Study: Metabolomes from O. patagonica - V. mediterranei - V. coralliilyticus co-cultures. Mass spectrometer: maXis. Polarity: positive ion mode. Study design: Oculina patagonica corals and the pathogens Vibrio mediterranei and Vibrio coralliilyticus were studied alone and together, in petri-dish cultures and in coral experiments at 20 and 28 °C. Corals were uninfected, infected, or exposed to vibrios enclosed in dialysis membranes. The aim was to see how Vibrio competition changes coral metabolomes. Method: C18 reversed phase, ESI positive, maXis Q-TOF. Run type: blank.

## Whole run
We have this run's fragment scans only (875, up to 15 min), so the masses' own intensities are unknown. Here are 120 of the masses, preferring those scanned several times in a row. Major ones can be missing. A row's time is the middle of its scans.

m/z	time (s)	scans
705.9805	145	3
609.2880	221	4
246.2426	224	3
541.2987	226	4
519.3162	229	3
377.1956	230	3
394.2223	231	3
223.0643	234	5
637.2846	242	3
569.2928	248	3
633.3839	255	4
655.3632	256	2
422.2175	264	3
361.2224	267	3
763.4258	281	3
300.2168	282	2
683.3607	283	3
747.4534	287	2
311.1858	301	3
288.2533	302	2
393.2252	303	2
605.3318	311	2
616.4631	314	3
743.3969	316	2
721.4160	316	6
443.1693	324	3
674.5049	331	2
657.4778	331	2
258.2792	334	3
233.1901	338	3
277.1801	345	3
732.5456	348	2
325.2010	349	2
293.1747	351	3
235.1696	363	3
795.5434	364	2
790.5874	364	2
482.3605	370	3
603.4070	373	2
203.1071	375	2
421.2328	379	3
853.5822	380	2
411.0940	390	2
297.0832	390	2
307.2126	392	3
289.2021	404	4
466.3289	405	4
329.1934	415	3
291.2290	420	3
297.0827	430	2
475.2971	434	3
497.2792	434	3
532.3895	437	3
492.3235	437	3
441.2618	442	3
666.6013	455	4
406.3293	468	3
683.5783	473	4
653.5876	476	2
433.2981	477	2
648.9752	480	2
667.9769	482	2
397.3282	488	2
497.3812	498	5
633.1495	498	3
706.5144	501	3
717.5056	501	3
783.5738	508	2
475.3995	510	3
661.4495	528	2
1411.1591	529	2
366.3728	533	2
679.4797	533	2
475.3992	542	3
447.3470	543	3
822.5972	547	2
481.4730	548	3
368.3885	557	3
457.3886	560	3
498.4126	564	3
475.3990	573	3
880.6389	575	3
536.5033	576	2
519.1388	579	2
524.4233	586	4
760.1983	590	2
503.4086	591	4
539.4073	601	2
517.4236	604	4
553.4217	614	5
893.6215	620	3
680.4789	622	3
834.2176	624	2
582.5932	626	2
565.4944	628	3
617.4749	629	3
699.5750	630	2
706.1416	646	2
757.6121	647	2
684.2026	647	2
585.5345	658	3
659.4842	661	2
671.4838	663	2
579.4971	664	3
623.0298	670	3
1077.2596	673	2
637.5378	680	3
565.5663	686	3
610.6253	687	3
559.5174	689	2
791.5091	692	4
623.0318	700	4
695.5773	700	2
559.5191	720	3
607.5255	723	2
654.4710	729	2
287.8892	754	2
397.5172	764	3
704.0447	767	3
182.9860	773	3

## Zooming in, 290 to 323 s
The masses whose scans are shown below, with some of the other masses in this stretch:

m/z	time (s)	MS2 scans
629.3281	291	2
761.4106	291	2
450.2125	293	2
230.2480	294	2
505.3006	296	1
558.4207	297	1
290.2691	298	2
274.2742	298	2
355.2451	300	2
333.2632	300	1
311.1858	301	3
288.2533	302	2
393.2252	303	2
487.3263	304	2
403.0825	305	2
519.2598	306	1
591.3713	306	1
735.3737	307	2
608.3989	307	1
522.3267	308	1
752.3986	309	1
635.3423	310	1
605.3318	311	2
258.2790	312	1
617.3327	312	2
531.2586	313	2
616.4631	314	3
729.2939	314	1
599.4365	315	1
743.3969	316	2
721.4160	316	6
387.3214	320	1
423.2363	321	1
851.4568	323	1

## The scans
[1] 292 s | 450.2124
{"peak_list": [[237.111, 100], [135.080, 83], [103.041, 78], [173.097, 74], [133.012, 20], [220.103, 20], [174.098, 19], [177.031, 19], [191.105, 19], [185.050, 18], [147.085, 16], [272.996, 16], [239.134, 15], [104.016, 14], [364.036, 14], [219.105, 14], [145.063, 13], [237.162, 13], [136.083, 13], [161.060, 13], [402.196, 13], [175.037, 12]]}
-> Best ion formula, uncertain: C23H32NO8+. (p = 0.58).
Fragment ions:
- 237.162 = C18H21+
- 237.111 = C13H17O4+
- 173.097 = C12H13O+
- 161.060 = C10H9O2+
- 135.080 = C9H11O+
- 133.012 = C4H5O5+

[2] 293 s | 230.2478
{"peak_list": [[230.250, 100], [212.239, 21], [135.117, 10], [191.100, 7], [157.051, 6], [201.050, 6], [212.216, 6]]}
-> Composition C14H32NO+; not identified further. A better scan would help confirm this.

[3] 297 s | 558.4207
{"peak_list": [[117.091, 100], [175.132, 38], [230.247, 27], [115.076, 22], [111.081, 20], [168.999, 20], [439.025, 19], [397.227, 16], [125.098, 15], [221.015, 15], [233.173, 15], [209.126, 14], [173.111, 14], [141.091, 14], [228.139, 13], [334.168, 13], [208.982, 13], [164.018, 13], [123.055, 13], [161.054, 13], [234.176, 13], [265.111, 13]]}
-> Best ion formula, uncertain: C27H60NO10+.

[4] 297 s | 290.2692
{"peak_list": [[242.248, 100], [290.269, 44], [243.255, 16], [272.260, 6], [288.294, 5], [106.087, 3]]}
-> Best ion formula, uncertain: C16H36NO3+. A better scan would help confirm this. (p = 0.83).
Fragment ions:
- 290.269 = C16H36NO3+ precursor
- 272.260 = C16H34NO2+ (loss of H2O)
- 242.248 = C15H32NO+ (loss of CH4O2)

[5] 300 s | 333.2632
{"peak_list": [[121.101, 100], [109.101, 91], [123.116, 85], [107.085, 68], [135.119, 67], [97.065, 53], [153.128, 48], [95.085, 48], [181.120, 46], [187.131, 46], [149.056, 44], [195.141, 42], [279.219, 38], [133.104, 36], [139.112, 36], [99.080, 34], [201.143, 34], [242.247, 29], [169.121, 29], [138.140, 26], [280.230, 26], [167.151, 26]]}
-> Best ion formula, uncertain: C18H37O5+.

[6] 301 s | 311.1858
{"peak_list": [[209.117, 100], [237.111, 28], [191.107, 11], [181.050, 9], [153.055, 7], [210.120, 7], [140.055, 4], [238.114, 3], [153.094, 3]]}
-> Likely formula C17H26O5 ([M+H]+, ion C17H27O5+). (p = 0.87).
Fragment ions:
- 237.111 = C13H17O4+ (loss of C4H10O)
- 209.117 = C12H17O3+
- 191.107 = C12H15O2+
- 181.050 = C9H9O4+
- 153.055 = C8H9O3+

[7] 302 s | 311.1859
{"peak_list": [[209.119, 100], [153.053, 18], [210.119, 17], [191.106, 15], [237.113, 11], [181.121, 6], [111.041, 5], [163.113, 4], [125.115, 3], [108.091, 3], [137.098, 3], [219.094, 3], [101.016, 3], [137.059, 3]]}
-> Likely formula C17H26O5 ([M+H]+, ion C17H27O5+). (p = 0.86).
Fragment ions:
- 237.113 = C13H17O4+ (loss of C4H10O)
- 209.119 = C12H17O3+
- 191.106 = C12H15O2+
- 181.121 = C11H17O2+
- 153.053 = C8H9O3+

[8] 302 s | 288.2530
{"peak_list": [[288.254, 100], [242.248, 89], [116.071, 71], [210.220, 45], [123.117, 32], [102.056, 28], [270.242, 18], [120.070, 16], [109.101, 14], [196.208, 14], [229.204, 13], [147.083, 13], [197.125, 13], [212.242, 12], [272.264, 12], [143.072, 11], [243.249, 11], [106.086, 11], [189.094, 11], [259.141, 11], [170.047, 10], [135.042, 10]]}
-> Composition C16H34NO3+; not identified further. (p = 0.98).
Fragment ions:
- 288.254 = C16H34NO3+ precursor
- 270.242 = C16H32NO2+ (loss of H2O)
- 242.248 = C15H32NO+ (loss of CH2O2)
- 210.220 = C14H28N+ (loss of C2H6O3)
- 196.208 = C13H26N+ (loss of C3H8O3)
- 123.117 = C9H15+
- 116.071 = C5H10NO2+
- 109.101 = C8H13+
- 106.086 = C4H12NO2+
- 102.056 = C4H8NO2+

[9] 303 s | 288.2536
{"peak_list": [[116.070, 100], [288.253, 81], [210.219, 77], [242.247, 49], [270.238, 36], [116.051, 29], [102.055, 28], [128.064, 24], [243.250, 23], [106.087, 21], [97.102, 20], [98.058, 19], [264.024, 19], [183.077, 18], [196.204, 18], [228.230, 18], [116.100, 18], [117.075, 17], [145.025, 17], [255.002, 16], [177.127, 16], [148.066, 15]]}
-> Likely formula C16H33NO3 ([M+H]+, ion C16H34NO3+).

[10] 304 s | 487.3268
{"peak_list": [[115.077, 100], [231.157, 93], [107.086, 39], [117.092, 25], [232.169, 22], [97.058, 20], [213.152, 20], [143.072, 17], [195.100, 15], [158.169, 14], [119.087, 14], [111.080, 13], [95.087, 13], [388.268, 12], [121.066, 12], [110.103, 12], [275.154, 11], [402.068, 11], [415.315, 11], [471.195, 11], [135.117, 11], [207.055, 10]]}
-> Fragments with one fitting formula: 135.117 C10H15+, 121.066 C8H9O+, 117.092 C6H13O2+, 115.077 C6H11O2+, 107.086 C8H11+, 95.087 C7H11+.

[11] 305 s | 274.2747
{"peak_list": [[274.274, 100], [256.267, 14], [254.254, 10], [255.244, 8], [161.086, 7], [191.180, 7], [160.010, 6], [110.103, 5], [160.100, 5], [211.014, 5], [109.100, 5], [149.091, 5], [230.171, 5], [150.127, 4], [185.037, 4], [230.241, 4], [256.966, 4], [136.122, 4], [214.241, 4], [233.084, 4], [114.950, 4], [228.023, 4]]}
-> Best ion formula, uncertain: C16H36NO2+. A better scan would help confirm this.

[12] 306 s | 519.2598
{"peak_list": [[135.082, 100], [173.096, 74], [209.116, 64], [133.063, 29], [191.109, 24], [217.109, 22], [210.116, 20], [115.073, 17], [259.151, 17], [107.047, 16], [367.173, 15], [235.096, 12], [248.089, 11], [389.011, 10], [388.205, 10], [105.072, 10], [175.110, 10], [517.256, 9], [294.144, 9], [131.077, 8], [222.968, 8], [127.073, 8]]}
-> Fragments with one fitting formula: 135.082 C9H11O+.

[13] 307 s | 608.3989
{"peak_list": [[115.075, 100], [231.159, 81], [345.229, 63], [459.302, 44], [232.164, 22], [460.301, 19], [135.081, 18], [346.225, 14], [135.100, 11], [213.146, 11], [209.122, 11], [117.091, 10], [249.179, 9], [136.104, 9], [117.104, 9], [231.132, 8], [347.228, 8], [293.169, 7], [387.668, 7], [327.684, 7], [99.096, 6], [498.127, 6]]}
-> Fragments with one fitting formula: 135.081 C9H11O+, 117.104 C5H13N2O+.

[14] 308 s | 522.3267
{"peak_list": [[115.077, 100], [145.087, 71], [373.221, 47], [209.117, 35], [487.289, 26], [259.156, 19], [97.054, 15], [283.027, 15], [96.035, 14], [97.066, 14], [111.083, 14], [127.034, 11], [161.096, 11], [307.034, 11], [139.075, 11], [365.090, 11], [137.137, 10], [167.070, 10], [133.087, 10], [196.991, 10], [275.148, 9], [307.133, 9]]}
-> Neutral losses: H2O + NH3 to 487.289. Fragments with one fitting formula: 115.077 C6H11O2+, 97.066 C6H9O+.

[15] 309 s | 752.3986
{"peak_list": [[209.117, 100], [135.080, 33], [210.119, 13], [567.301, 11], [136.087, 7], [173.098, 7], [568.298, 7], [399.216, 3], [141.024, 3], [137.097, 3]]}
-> Likely formula C42H54O11 ([M+NH4]+, ion C42H58NO11+). (p = 0.81). Class: Benzene and substituted derivatives.
Chance of each structure for C42H54O11 [M+NH4]+:
- CC(C)(c1ccc(OCC(O)CO)cc1)c1ccc(OCC(O)COCC(O)COc2ccc(C(C)(C)c3ccc(OCC(O)CO)cc3)cc2)cc1 (in silico), p=0.15
- CC(C)(c1ccc(OCC(O)CO)cc1)c1ccc(OCC(O)COC(CO)COc2ccc(C(C)(C)c3ccc(OCC(O)CO)cc3)cc2)cc1, p=0.07
- none of these, p=0.78
Fragment ions:
- 567.301 = C33H43O8+
- 209.117 = C12H17O3+
- 173.098 = C12H13O+
- 135.080 = C9H11O+

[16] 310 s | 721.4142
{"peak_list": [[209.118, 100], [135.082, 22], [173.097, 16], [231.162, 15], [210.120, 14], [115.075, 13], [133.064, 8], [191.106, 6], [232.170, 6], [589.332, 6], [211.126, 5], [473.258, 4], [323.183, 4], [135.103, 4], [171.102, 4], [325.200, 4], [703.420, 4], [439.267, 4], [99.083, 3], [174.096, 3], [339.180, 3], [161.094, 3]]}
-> Best ion formula, uncertain: C39H61O12+. A better scan would help confirm this. (p = 0.74).
Chance of each structure for C39H60O12 [M+H]+:
- CC(COCC1CO1)OCC(C)OCC(O)COc1ccc(C(C)(C)c2ccc(OCC(O)COCC(C)OCC(C)OCC3CO3)cc2)cc1, p=0.13
- none of these, p=0.87
Fragment ions:
- 323.183 = C18H27O5+
- 209.118 = C12H17O3+
- 191.106 = C12H15O2+
- 173.097 = C12H13O+
- 171.102 = C9H15O3+
- 135.103 = C6H15O3+
- 135.082 = C9H11O+
- 133.064 = C9H9O+
- 115.075 = C6H11O2+

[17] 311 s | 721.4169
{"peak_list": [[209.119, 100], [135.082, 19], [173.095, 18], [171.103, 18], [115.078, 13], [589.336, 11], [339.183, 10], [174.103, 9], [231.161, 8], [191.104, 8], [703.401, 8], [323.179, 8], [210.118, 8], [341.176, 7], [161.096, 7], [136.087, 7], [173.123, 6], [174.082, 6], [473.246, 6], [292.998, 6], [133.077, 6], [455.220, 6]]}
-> Best ion formula, uncertain: C39H61O12+. A better scan would help confirm this.

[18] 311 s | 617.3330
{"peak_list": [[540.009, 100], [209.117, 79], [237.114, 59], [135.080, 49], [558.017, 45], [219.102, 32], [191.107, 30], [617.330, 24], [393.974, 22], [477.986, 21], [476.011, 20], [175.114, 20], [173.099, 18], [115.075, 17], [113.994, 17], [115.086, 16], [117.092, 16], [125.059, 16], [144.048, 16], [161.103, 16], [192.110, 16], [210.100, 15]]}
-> Fragments with one fitting formula: 117.092 C6H13O2+, 115.086 C5H11N2O+.

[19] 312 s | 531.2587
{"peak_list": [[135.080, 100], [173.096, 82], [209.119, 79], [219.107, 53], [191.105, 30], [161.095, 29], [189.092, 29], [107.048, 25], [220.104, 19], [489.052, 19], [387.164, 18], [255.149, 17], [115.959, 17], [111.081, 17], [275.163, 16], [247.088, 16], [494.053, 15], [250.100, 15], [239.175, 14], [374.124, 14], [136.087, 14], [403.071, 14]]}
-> Best ion formula, uncertain: C29H39O9+. (p = 0.57).
Fragment ions:
- 387.164 = C18H27O9+
- 275.163 = C17H23O3+
- 209.119 = C12H17O3+
- 191.105 = C12H15O2+
- 189.092 = C12H13O2+
- 173.096 = C12H13O+
- 161.095 = C11H13O+
- 135.080 = C9H11O+
- 111.081 = C7H11O+
- 107.048 = C7H7O+

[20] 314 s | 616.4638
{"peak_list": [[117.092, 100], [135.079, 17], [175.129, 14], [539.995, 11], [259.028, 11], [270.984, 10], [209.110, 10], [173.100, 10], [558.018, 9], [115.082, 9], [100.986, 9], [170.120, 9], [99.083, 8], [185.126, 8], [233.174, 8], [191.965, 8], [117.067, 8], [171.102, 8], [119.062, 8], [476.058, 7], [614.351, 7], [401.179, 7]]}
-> Best ion formula, uncertain: C30H66NO11+. (p = 0.54).
Chance of each structure for C30H62O11 [M+NH4]+:
- PPG (10), CC(O)COC(C)COC(C)COC(C)COC(C)COC(C)COC(C)COC(C)COC(C)COC(C)CO, p=0.41
- none of these, p=0.59
Fragment ions:
- 233.174 = C12H25O4+
- 171.102 = C9H15O3+
- 117.092 = C6H13O2+
- 100.986 = C3HO4+

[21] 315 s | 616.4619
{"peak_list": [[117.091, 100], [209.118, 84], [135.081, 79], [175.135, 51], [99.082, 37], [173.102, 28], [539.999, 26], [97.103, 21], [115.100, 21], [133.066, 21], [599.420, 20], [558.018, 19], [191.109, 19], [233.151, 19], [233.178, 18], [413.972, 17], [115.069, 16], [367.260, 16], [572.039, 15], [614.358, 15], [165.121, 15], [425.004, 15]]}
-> Fragments with one fitting formula: 173.102 C6H13N4O2+, 99.082 C6H11O+.

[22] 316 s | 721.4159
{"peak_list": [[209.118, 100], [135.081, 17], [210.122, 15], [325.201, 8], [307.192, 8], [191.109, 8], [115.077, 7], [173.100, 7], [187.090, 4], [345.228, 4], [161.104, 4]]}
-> Best ion formula, uncertain: C39H61O12+. A better scan would help confirm this. (p = 0.79).
Chance of each structure for C39H60O12 [M+H]+:
- CC(COCC1CO1)OCC(C)OCC(O)COc1ccc(C(C)(C)c2ccc(OCC(O)COCC(C)OCC(C)OCC3CO3)cc2)cc1, p=0.15
- none of these, p=0.85
Fragment ions:
- 325.201 = C18H29O5+
- 307.192 = C18H27O4+
- 209.118 = C12H17O3+
- 135.081 = C9H11O+

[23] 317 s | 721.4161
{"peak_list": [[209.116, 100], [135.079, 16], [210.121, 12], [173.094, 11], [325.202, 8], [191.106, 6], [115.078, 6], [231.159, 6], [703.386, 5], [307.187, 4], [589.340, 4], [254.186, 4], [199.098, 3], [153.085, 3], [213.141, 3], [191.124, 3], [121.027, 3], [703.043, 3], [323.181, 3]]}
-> Best ion formula, uncertain: C39H61O12+. A better scan would help confirm this. (p = 0.80).
Chance of each structure for C39H60O12 [M+H]+:
- CC(COCC1CO1)OCC(C)OCC(O)COc1ccc(C(C)(C)c2ccc(OCC(O)COCC(C)OCC(C)OCC3CO3)cc2)cc1, p=0.15
- none of these, p=0.85
Fragment ions:
- 325.202 = C18H29O5+
- 231.159 = C12H23O4+
- 209.116 = C12H17O3+
- 191.106 = C12H15O2+
- 135.079 = C9H11O+

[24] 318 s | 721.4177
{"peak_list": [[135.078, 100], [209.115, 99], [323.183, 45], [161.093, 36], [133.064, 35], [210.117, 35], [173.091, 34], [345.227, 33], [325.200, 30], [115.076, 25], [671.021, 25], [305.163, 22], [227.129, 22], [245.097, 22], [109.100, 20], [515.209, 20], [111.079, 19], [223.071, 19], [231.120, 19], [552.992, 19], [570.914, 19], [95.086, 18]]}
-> Best ion formula, uncertain: C39H61O12+. A better scan would help confirm this. Much of the strong signal is not assigned to this ion.

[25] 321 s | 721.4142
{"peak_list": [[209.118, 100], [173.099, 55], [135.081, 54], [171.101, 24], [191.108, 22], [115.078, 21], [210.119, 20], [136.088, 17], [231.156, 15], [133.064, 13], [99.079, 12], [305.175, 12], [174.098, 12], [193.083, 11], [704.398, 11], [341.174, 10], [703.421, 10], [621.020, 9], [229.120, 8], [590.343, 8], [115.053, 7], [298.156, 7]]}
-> Best ion formula, uncertain: C39H61O12+. (p = 0.82).
Chance of each structure for C39H60O12 [M+H]+:
- CC(COCC1CO1)OCC(C)OCC(O)COc1ccc(C(C)(C)c2ccc(OCC(O)COCC(C)OCC(C)OCC3CO3)cc2)cc1, p=0.20
- none of these, p=0.80
Fragment ions:
- 341.174 = C21H25O4+
- 305.175 = C18H25O4+
- 209.118 = C12H17O3+
- 191.108 = C12H15O2+
- 171.101 = C9H15O3+
- 135.081 = C9H11O+
- 133.064 = C9H9O+

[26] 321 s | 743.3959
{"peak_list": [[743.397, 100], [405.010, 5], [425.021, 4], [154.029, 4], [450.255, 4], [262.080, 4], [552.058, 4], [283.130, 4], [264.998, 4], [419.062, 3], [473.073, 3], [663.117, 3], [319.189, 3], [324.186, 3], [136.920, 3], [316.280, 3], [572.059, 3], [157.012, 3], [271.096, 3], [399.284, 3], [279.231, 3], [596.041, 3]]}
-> Best ion formula, uncertain: C39H60NaO12+. Another ion of the same compound would help confirm this.

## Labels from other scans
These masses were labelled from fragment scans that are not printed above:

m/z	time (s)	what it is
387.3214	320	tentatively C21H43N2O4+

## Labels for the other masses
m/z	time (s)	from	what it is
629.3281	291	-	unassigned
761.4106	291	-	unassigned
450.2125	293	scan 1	tentatively C23H32NO8+
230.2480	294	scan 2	probably C14H32NO+
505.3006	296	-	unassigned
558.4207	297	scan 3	tentatively C27H60NO10+
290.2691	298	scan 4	tentatively C16H36NO3+
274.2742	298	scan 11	tentatively C16H36NO2+
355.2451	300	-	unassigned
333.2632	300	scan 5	tentatively C18H37O5+
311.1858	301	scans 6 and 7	probably C17H26O5 [M+H]+
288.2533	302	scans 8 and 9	probably C16H33NO3 [M+H]+
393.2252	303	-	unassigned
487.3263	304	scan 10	unassigned
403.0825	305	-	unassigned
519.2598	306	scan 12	unassigned
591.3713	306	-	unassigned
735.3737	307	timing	probably [M+H]+ of the molecule that gives 752.3986 (C42H54O11)
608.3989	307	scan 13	unassigned
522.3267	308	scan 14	unassigned
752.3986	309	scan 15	probably C42H54O11 [M+NH4]+
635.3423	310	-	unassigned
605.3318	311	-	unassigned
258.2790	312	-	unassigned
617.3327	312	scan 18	unassigned
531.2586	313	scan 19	tentatively C29H39O9+
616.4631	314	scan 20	tentatively C30H66NO11+
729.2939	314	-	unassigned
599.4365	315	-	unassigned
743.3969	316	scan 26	tentatively C39H60NaO12+
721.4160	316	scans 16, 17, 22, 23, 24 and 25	tentatively C39H61O12+
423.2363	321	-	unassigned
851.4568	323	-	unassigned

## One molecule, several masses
- At 309 s, 2 masses probably come from one molecule, C42H54O11: 752.3986 [M+NH4]+ and 735.3737 [M+H]+.